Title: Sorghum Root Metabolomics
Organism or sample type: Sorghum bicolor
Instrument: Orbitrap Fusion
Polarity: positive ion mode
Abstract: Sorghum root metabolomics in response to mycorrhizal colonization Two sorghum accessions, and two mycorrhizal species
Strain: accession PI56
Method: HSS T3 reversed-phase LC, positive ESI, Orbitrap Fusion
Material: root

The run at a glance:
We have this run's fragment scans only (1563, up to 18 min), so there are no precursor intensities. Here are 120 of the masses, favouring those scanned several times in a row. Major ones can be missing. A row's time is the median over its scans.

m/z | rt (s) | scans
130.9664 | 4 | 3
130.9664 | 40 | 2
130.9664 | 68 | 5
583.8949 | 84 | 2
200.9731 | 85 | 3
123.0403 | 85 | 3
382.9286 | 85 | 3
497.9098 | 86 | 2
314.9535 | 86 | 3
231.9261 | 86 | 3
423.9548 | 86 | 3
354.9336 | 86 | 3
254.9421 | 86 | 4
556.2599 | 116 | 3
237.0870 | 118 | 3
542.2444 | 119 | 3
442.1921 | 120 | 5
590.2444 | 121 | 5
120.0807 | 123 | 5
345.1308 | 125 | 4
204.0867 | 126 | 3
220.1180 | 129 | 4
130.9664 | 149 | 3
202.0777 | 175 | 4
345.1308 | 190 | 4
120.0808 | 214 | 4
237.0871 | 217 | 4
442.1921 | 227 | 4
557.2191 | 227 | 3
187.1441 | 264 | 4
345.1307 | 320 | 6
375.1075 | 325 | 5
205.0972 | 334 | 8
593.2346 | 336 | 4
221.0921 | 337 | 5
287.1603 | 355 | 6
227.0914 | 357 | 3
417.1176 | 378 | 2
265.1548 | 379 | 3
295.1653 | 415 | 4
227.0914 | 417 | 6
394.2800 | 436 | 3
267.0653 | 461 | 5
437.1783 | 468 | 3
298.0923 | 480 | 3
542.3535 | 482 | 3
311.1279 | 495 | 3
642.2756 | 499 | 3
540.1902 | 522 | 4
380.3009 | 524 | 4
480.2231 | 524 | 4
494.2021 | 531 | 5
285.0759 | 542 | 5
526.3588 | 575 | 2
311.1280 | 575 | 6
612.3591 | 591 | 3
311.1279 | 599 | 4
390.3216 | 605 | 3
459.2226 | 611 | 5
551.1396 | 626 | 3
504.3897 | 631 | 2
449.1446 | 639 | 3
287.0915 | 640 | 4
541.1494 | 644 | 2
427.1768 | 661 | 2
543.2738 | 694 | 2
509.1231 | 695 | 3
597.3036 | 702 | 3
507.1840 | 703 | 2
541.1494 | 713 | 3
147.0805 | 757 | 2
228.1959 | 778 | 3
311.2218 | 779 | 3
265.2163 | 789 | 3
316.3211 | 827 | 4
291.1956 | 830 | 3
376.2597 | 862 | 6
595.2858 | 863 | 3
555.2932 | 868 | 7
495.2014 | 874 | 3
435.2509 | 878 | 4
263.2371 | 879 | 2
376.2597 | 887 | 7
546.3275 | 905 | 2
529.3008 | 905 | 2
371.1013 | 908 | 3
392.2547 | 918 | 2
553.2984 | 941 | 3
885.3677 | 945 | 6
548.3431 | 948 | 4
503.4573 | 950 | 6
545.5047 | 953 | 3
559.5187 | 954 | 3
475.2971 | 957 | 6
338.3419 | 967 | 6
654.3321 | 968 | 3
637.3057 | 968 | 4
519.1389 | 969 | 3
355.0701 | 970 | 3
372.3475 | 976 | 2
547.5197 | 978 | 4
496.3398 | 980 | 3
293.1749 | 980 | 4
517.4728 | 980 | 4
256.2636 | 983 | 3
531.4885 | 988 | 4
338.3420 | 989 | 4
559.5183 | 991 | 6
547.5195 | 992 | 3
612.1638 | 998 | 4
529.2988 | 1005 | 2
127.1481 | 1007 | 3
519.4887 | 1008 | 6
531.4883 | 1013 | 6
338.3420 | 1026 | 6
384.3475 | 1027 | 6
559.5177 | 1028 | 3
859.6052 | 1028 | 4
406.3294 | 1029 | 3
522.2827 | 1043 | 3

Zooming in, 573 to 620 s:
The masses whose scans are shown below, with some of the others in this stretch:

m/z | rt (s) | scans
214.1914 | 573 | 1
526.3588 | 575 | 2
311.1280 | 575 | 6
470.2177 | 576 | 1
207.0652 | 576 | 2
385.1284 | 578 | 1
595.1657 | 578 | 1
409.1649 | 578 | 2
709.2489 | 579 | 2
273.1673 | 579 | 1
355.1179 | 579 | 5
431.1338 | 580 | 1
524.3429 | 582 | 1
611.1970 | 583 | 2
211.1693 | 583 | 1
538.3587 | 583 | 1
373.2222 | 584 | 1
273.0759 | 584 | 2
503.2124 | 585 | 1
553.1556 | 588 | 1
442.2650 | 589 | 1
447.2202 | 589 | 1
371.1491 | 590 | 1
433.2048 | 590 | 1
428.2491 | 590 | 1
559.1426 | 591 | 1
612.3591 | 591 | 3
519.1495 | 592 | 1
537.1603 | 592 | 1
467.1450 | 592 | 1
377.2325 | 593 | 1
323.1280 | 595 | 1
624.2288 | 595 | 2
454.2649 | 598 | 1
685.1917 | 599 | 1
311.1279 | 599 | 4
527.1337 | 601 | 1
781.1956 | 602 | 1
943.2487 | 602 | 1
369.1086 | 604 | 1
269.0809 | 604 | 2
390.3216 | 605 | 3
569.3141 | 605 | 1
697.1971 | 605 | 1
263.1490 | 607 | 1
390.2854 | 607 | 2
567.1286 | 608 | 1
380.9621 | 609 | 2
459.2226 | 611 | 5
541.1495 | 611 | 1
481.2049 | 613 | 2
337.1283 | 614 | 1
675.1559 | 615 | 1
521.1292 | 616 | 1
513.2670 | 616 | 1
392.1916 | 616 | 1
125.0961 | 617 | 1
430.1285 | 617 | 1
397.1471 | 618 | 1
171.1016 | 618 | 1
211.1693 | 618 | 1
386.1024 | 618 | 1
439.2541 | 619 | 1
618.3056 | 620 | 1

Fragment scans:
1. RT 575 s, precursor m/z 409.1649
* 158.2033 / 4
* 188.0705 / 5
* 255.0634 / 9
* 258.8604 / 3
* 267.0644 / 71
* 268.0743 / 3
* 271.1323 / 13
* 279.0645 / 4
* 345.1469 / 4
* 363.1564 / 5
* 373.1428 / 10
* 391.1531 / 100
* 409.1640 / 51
Composition C24H25O6+; not identified further.
Assigned peaks: 255.0634 C15H11O4+ | 267.0644 C16H11O4+ | 271.1323 C17H19O3+ | 279.0645 C17H11O4+ | 373.1428 C24H21O4+ (loss of 2 H2O) | 391.1531 C24H23O5+ (loss of H2O) | 409.1640 C24H25O6+ (precursor)

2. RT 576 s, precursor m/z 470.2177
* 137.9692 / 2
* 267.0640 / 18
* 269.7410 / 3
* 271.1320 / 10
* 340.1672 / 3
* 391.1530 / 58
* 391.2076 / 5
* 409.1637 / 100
Formula only (level 4): C26H31NO7, [M+H]+.
Assigned peaks: 267.0640 C16H11O4+ | 271.1320 C17H19O3+ | 391.1530 C24H23O5+ | 409.1637 C24H25O6+ (loss of C2H7NO)

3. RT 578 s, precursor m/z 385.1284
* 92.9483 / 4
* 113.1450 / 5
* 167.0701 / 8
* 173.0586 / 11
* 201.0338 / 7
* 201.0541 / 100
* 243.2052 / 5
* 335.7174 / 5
Ion C21H21O7+, likely [M+H]+ of C21H20O7; structure open.
Assigned peaks: 167.0701 C9H11O3+ | 173.0586 C11H9O2+ | 201.0541 C12H9O3+

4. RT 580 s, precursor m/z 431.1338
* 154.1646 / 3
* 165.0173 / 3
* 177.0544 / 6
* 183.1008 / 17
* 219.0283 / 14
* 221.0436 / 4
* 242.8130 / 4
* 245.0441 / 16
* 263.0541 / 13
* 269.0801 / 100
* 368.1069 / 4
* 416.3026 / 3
Tentatively Ononin, COc1ccc(-c2coc3cc(OC4OC(CO)C(O)C(O)C4O)ccc3c2=O)cc1 or a related isomer (C22H22O9, [M+H]+).
Assigned peaks: 177.0544 C10H9O3+ | 183.1008 C10H15O3+ | 219.0283 C11H7O5+ | 245.0441 C13H9O5+ | 263.0541 C13H11O6+ | 269.0801 C16H13O4+
Chance of each structure for C22H22O9 [M+H]+: Ononin, COc1ccc(-c2coc3cc(OC4OC(CO)C(O)C(O)C4O)ccc3c2=O)cc1 0.17 | something else 0.83

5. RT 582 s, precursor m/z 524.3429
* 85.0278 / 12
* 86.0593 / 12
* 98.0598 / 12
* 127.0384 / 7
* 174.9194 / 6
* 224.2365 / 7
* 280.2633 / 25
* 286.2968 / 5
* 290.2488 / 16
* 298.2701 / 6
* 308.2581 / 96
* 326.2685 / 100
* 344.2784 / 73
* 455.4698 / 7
Ion C25H50NO10+, likely [M+H]+ of C25H49NO10; structure open.
Assigned peaks: 85.0278 C4H5O2+ | 86.0593 C4H8NO+ | 98.0598 C5H8NO+ | 127.0384 C6H7O3+ | 224.2365 C15H30N+ | 326.2685 C19H36NO3+ | 344.2784 C19H38NO4+

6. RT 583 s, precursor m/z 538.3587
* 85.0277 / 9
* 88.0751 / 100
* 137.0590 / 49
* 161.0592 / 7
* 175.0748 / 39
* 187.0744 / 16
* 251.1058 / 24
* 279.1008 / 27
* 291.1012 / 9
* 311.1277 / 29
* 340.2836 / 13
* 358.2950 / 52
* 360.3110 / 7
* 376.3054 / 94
Ion C26H52NO10+, likely [M+H]+ of C26H51NO10; structure open.
Assigned peaks: 85.0277 C4H5O2+ | 88.0751 C4H10NO+ | 137.0590 C8H9O2+ | 161.0592 C10H9O2+ | 175.0748 C11H11O2+ | 187.0744 C12H11O2+ | 251.1058 C17H15O2+ | 340.2836 C20H38NO3+

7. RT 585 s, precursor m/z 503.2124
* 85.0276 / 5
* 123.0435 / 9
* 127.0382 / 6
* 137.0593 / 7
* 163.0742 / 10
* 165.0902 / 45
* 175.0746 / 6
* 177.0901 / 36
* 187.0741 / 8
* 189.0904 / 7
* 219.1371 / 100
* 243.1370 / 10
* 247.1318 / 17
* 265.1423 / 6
Best ion formula, uncertain: C23H35O12+.
Assigned peaks: 85.0276 C4H5O2+ | 123.0435 C7H7O2+ | 127.0382 C6H7O3+ | 137.0593 C8H9O2+ | 163.0742 C10H11O2+ | 165.0902 C10H13O2+ | 175.0746 C11H11O2+ | 177.0901 C11H13O2+ | 187.0741 C12H11O2+ | 189.0904 C12H13O2+ | 219.1371 C14H19O2+ | 243.1370 C16H19O2+ | 247.1318 C15H19O3+ | 265.1423 C15H21O4+

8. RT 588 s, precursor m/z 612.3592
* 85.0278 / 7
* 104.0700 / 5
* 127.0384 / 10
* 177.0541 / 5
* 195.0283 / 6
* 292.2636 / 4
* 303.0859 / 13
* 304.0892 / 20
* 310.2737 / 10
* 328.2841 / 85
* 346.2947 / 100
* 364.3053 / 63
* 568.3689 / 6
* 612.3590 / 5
Ion C28H54NO13+, likely [M+H]+ of C28H53NO13; structure open.
Assigned peaks: 85.0278 C4H5O2+ | 104.0700 C4H10NO2+ | 127.0384 C6H7O3+ | 177.0541 C10H9O3+ | 195.0283 C9H7O5+ | 303.0859 C16H15O6+ | 310.2737 C19H36NO2+ | 328.2841 C19H38NO3+ | 346.2947 C19H40NO4+ | 364.3053 C19H42NO5+ | 612.3590 C28H54NO13+ (precursor)

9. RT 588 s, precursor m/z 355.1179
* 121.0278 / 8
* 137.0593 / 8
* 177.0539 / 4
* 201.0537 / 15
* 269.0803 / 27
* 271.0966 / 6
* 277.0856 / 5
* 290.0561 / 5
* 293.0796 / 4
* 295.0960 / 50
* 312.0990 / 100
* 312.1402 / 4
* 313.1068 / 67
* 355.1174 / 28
Ion C20H19O6+, likely [M+H]+ of C20H18O6; structure open.

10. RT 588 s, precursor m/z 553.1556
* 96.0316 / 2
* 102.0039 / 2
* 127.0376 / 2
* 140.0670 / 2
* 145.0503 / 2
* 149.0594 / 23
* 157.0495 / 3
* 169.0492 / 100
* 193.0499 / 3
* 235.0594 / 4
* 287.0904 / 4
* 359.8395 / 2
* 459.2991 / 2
Best ion formula, uncertain: C25H29O14+.
Assigned peaks: 149.0594 C9H9O2+ | 169.0492 C8H9O4+

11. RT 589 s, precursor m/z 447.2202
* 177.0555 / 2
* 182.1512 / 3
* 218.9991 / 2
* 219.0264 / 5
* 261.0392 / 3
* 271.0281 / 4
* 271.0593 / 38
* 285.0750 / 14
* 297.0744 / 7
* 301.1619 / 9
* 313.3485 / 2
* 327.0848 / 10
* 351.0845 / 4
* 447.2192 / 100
Best ion formula, uncertain: C19H36NaO10+.

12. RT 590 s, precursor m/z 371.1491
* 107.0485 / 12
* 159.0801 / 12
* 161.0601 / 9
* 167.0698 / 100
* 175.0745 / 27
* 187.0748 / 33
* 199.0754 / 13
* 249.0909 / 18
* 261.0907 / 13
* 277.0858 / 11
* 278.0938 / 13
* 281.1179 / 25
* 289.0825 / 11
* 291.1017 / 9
Best ion formula, uncertain: C21H23O6+.
Assigned peaks: 107.0485 C7H7O+ | 159.0801 C11H11O+ | 167.0698 C9H11O3+ | 175.0745 C11H11O2+ | 187.0748 C12H11O2+ | 199.0754 C13H11O2+ | 249.0909 C17H13O2+ | 261.0907 C18H13O2+
Chance of each structure for C21H24O7 [M+H-H2O]+: Simulanol, COc1cc(C2Oc3c(OC)cc(C=CCO)cc3C2CO)cc(OC)c1O 0.20 | something else 0.80

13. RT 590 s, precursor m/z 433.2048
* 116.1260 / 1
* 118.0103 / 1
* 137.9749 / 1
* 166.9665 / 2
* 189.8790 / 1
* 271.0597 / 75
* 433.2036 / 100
Composition C18H34NaO10+; not identified further. This ion alone may not settle the call.

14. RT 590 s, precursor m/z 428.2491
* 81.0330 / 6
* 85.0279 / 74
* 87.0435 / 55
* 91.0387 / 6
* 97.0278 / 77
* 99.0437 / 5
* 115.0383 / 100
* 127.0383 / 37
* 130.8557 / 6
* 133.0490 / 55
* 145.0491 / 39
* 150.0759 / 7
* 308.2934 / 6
Ion C18H38NO10+, likely [M+NH4]+ of C18H34O10; structure open. Class: Fatty Acyls.
Assigned peaks: 81.0330 C5H5O+ | 85.0279 C4H5O2+ | 87.0435 C4H7O2+ | 91.0387 C3H7O3+ | 97.0278 C5H5O2+ | 99.0437 C5H7O2+ | 115.0383 C5H7O3+ | 127.0383 C6H7O3+ | 133.0490 C5H9O4+ | 145.0491 C6H9O4+ | 150.0759 C5H12NO4+

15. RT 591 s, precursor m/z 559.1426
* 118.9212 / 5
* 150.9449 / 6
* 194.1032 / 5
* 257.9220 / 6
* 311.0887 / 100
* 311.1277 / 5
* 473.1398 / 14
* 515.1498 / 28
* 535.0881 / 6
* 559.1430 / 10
Ion C25H28NaO13+, likely [M+Na]+ of C25H28O13; structure open.
Assigned peaks: 311.0887 C16H16NaO5+ | 473.1398 C22H26NaO10+ (loss of C3H2O3) | 515.1498 C24H28NaO11+ (loss of CO2) | 559.1430 C25H28NaO13+ (precursor)

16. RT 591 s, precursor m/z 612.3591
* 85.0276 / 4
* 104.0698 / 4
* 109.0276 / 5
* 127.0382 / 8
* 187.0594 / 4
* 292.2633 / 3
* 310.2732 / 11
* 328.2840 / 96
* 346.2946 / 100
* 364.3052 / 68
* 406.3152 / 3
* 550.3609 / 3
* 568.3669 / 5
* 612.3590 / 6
Ion C28H54NO13+, likely [M+H]+ of C28H53NO13; structure open.
Assigned peaks: 109.0276 C6H5O2+ | 127.0382 C6H7O3+ | 187.0594 C8H11O5+ | 310.2732 C19H36NO2+ | 328.2840 C19H38NO3+ | 346.2946 C19H40NO4+ | 364.3052 C19H42NO5+ | 568.3669 C27H54NO11+ (loss of CO2) | 612.3590 C28H54NO13+ (precursor)

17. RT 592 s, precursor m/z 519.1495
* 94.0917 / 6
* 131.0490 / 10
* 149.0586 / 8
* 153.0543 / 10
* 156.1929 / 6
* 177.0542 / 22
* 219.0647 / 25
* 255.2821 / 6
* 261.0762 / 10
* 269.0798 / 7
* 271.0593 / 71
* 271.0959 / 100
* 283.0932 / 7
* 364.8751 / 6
Ion C25H27O12+, likely [M+H]+ of C25H26O12; structure open.
Assigned peaks: 131.0490 C9H7O+ | 149.0586 C9H9O2+ | 153.0543 C8H9O3+ | 177.0542 C10H9O3+ | 219.0647 C12H11O4+ | 269.0798 C16H13O4+ | 271.0593 C15H11O5+ | 271.0959 C16H15O4+
Chance of each structure for C25H26O12 [M+H]+: 6'-Malonyl-3-Glu Medicarpin (NMR), COc1ccc2c(c1)OC1c3ccc(OC4OC(COC(=O)CC(=O)O)C(O)C(O)C4O)cc3OCC21 0.17 | something else 0.83

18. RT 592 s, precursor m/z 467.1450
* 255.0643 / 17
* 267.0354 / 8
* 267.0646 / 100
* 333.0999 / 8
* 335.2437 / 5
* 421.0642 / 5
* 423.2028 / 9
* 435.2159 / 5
Tentative formulas, best first: C24H23N2O8+, score 0.37. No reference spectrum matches.

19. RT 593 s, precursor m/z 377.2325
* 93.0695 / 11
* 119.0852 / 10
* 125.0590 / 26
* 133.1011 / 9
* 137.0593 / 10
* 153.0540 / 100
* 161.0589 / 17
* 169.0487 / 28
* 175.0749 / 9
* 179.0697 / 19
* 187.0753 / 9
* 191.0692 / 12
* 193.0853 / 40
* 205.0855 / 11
Ion C22H33O5+, likely [M+H]+ of C22H32O5; structure open.
Assigned peaks: 93.0695 C7H9+ | 119.0852 C9H11+ | 125.0590 C7H9O2+ | 133.1011 C10H13+ | 137.0593 C8H9O2+ | 153.0540 C8H9O3+ | 161.0589 C10H9O2+ | 169.0487 C8H9O4+ | 175.0749 C11H11O2+ | 179.0697 C10H11O3+ | 187.0753 C12H11O2+ | 191.0692 C11H11O3+ | 193.0853 C11H13O3+ | 205.0855 C12H13O3+

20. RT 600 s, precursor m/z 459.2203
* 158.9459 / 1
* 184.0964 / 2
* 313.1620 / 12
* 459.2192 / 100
Best ion formula, uncertain: C20H36NaO10+.

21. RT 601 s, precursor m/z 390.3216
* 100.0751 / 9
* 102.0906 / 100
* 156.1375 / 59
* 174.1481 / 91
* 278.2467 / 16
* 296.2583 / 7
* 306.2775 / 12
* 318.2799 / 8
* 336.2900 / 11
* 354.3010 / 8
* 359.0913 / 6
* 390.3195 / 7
Ion C21H44NO5+, likely [M+H]+ of C21H43NO5; structure open.
Assigned peaks: 100.0751 C5H10NO+ | 102.0906 C5H12NO+ | 156.1375 C9H18NO+ | 174.1481 C9H20NO2+ | 278.2467 C18H32NO+ | 306.2775 C20H36NO+ | 390.3195 C21H44NO5+ (precursor)

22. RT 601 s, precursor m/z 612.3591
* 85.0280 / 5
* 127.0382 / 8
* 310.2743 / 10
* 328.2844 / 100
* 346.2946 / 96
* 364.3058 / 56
Ion C28H54NO13+, likely [M+H]+ of C28H53NO13; structure open.

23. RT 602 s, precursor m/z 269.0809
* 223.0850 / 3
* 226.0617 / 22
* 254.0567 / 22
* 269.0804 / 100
Ion C16H13O4+, likely [M+H]+ of C16H12O4; structure open.
Assigned peaks: 226.0617 C14H10O3+• | 254.0567 C15H10O4+• | 269.0804 C16H13O4+ (precursor)
Chance of each structure for C16H12O4 [M+H]+: Tectochrysin, COc1cc(O)c2c(=O)cc(-c3ccccc3)oc2c1 0.27 | something else 0.73

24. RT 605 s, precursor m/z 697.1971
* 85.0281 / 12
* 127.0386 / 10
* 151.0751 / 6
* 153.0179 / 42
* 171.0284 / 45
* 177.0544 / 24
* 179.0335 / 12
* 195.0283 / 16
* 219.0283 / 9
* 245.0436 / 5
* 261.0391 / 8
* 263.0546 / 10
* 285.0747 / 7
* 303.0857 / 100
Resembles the [M+H]+ spectrum of a known compound (COc1cc(C2CC(=O)c3c(O)cc(OC4OC(COC(=O)CC(C)(O)CC(=O)O)C(O)C(O)C4OC4OC(C)C(O)C(O)C4O)cc3O2)ccc1O, m/z 755.2393); the precursor differs by -C3H6O. Likely C31H36O18, observed as [M+H]+. The scaffold is a hypothesis.
Assigned peaks: 85.0281 C4H5O2+ | 127.0386 C6H7O3+ | 151.0751 C9H11O2+ | 153.0179 C7H5O4+ | 171.0284 C7H7O5+ | 177.0544 C10H9O3+ | 179.0335 C9H7O4+ | 195.0283 C9H7O5+ | 219.0283 C11H7O5+ | 245.0436 C13H9O5+ | 261.0391 C13H9O6+ | 285.0747 C16H13O5+ | 303.0857 C16H15O6+

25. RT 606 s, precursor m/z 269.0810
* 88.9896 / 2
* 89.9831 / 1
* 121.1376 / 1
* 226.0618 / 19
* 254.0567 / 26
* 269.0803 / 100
Ion C16H13O4+, likely [M+H]+ of C16H12O4; structure open. Class: Flavonoids.
Assigned peaks: 226.0618 C14H10O3+• | 254.0567 C15H10O4+• | 269.0803 C16H13O4+ (precursor)
Chance of each structure for C16H12O4 [M+H]+: Trigraecum, COc1cc2c(=O)cc(-c3ccccc3)oc2cc1O 0.06 | Tectochrysin, COc1cc(O)c2c(=O)cc(-c3ccccc3)oc2c1 0.05 | something else 0.89

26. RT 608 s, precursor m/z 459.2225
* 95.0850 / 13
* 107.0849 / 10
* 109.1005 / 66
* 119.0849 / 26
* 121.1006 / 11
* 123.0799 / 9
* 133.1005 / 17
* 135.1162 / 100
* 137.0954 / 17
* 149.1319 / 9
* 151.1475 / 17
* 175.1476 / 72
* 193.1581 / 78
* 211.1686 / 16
Tentatively CC1=CC(=O)CC(C)(C)C1CCC(C)OC1OC(COC(=O)CC(=O)O)C(O)C(O)C1O or a related isomer (C22H34O10, [M+H]+). Class: Fatty Acyls.
Assigned peaks: 95.0850 C7H11+ | 107.0849 C8H11+ | 109.1005 C8H13+ | 119.0849 C9H11+ | 121.1006 C9H13+ | 123.0799 C8H11O+ | 133.1005 C10H13+ | 135.1162 C10H15+ | 137.0954 C9H13O+ | 149.1319 C11H17+ | 151.1475 C11H19+ | 175.1476 C13H19+ | 193.1581 C13H21O+ | 211.1686 C13H23O2+

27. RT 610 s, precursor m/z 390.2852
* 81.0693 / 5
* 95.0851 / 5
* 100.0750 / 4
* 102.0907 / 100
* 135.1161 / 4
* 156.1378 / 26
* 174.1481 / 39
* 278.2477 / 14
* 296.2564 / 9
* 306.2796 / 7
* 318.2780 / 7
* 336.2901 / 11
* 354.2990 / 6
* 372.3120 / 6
Tentative formulas, best first: C20H40NO6+, score 0.79. If C20H40NO6+: fragment formulas: 296.2564 C18H34NO2+, 174.1481 C9H20NO2+, 156.1378 C9H18NO+, 102.0907 C5H12NO+, 100.0750 C5H10NO+, 95.0851 C7H11+, 81.0693 C6H9+. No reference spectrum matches.

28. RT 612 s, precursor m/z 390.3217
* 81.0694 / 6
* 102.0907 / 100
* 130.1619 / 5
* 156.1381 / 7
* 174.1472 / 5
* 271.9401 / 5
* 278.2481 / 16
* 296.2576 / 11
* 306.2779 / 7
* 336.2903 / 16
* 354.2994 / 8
Ion C21H44NO5+, likely [M+H]+ of C21H43NO5; structure open.
Assigned peaks: 81.0694 C6H9+ | 102.0907 C5H12NO+ | 156.1381 C9H18NO+ | 174.1472 C9H20NO2+ | 296.2576 C18H34NO2+ | 306.2779 C20H36NO+ | 354.2994 C21H40NO3+ (loss of 2 H2O)

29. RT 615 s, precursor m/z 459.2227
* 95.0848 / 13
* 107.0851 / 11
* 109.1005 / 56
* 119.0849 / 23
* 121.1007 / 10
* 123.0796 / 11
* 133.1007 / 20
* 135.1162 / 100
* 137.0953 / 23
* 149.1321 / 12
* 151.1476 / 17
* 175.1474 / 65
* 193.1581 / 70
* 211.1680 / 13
Tentatively CC1=CC(=O)CC(C)(C)C1CCC(C)OC1OC(COC(=O)CC(=O)O)C(O)C(O)C1O or a related isomer (C22H34O10, [M+H]+). Class: Fatty Acyls.
Assigned peaks: 95.0848 C7H11+ | 107.0851 C8H11+ | 109.1005 C8H13+ | 119.0849 C9H11+ | 121.1007 C9H13+ | 123.0796 C8H11O+ | 133.1007 C10H13+ | 135.1162 C10H15+ | 137.0953 C9H13O+ | 149.1321 C11H17+ | 151.1476 C11H19+ | 175.1474 C13H19+ | 193.1581 C13H21O+ | 211.1680 C13H23O2+

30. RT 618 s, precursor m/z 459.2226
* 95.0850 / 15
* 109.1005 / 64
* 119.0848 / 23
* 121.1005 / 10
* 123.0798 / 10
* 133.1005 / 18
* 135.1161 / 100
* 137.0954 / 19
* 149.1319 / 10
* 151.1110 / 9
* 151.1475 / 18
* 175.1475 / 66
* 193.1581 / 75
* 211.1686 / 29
Tentatively CC1=CC(=O)CC(C)(C)C1CCC(C)OC1OC(COC(=O)CC(=O)O)C(O)C(O)C1O or a related isomer (C22H34O10, [M+H]+). Class: Fatty Acyls.
Assigned peaks: 95.0850 C7H11+ | 109.1005 C8H13+ | 119.0848 C9H11+ | 121.1005 C9H13+ | 123.0798 C8H11O+ | 133.1005 C10H13+ | 135.1161 C10H15+ | 137.0954 C9H13O+ | 149.1319 C11H17+ | 151.1110 C10H15O+ | 151.1475 C11H19+ | 175.1475 C13H19+ | 193.1581 C13H21O+ | 211.1686 C13H23O2+

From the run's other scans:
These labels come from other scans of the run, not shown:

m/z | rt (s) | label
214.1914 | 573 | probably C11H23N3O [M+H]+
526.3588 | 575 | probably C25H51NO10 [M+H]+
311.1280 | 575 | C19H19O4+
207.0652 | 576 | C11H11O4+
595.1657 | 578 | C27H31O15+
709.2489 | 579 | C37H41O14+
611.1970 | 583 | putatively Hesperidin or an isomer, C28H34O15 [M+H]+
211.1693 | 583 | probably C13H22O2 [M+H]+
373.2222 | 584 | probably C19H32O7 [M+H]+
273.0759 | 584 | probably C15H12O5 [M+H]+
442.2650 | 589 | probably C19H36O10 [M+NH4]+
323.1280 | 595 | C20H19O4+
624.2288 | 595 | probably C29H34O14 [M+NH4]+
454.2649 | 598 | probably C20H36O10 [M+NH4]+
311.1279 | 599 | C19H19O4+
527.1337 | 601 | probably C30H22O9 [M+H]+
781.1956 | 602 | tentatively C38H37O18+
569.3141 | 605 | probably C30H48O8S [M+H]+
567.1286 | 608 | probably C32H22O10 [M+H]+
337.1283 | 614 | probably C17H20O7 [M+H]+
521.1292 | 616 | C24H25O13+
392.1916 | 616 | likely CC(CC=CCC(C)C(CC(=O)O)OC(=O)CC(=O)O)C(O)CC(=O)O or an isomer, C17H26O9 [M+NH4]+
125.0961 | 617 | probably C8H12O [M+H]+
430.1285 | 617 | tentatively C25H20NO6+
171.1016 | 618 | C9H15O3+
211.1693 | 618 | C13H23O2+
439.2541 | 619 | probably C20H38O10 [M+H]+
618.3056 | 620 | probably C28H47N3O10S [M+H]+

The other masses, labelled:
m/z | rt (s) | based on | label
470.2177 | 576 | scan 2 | probably C26H31NO7 [M+H]+
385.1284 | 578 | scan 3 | probably C21H20O7 [M+H]+
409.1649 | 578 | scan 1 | C24H25O6+
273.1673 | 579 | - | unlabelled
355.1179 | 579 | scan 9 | probably C20H18O6 [M+H]+
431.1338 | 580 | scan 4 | tentatively Ononin or an isomer, C22H22O9 [M+H]+
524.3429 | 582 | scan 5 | probably C25H49NO10 [M+H]+
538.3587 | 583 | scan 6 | probably C26H51NO10 [M+H]+
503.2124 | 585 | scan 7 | tentatively C23H35O12+
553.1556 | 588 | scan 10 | tentatively C25H29O14+
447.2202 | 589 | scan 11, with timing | probably [M+Na]+ of the molecule that gives 442.2650 (C19H36O10)
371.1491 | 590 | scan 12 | tentatively C21H23O6+
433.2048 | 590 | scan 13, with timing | probably [M+Na]+ of the molecule that gives 428.2491 (C18H34O10)
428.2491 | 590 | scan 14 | probably C18H34O10 [M+NH4]+
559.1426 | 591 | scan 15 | probably C25H28O13 [M+Na]+
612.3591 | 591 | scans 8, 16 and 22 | probably C28H53NO13 [M+H]+
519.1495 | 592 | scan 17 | probably C25H26O12 [M+H]+
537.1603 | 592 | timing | probably [M+H]+ of the molecule that gives 559.1426 (C25H28O13)
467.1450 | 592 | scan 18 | unlabelled
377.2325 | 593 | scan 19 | probably C22H32O5 [M+H]+
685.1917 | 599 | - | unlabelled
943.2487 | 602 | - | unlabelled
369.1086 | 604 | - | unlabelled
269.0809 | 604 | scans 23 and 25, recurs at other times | probably C16H12O4 [M+H]+ (perhaps background, or a peak's tail)
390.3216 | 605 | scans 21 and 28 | probably C21H43NO5 [M+H]+
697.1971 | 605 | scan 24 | probably C31H36O18 [M+H]+
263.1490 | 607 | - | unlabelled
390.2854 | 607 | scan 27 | unlabelled
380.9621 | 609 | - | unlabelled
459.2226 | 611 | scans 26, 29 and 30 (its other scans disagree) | tentatively CC1=CC(=O)CC(C)(C)C1CCC(C)OC1OC(COC(=O)CC(=O)O)C(O)C(O)C1O or an isomer, C22H34O10 [M+H]+
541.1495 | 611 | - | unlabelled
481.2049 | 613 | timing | probably [M+Na]+ of the molecule that gives 459.2226 (C22H34O10)
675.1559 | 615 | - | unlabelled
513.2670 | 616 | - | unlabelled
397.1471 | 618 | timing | probably [M+Na]+ of the molecule that gives 392.1916 (C17H26O9)
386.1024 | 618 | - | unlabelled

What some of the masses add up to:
- At 589 s, 2 masses probably come from one molecule, C19H36O10: 442.2650 [M+NH4]+ and 447.2202 [M+Na]+.
- At 590 s, 2 masses probably come from one molecule, C18H34O10: 428.2491 [M+NH4]+ and 433.2048 [M+Na]+.
- At 591 s, 2 masses probably come from one molecule, C25H28O13: 559.1426 [M+Na]+ and 537.1603 [M+H]+.
- At 611 s, 2 masses probably come from one molecule, tentatively CC1=CC(=O)CC(C)(C)C1CCC(C)OC1OC(COC(=O)CC(=O)O)C(O)C(O)C1O or an isomer (C22H34O10): 459.2226 [M+H]+ and 481.2049 [M+Na]+.
- At 616 s, 2 masses probably come from one molecule, likely CC(CC=CCC(C)C(CC(=O)O)OC(=O)CC(=O)O)C(O)CC(=O)O or an isomer (C17H26O9): 392.1916 [M+NH4]+ and 397.1471 [M+Na]+.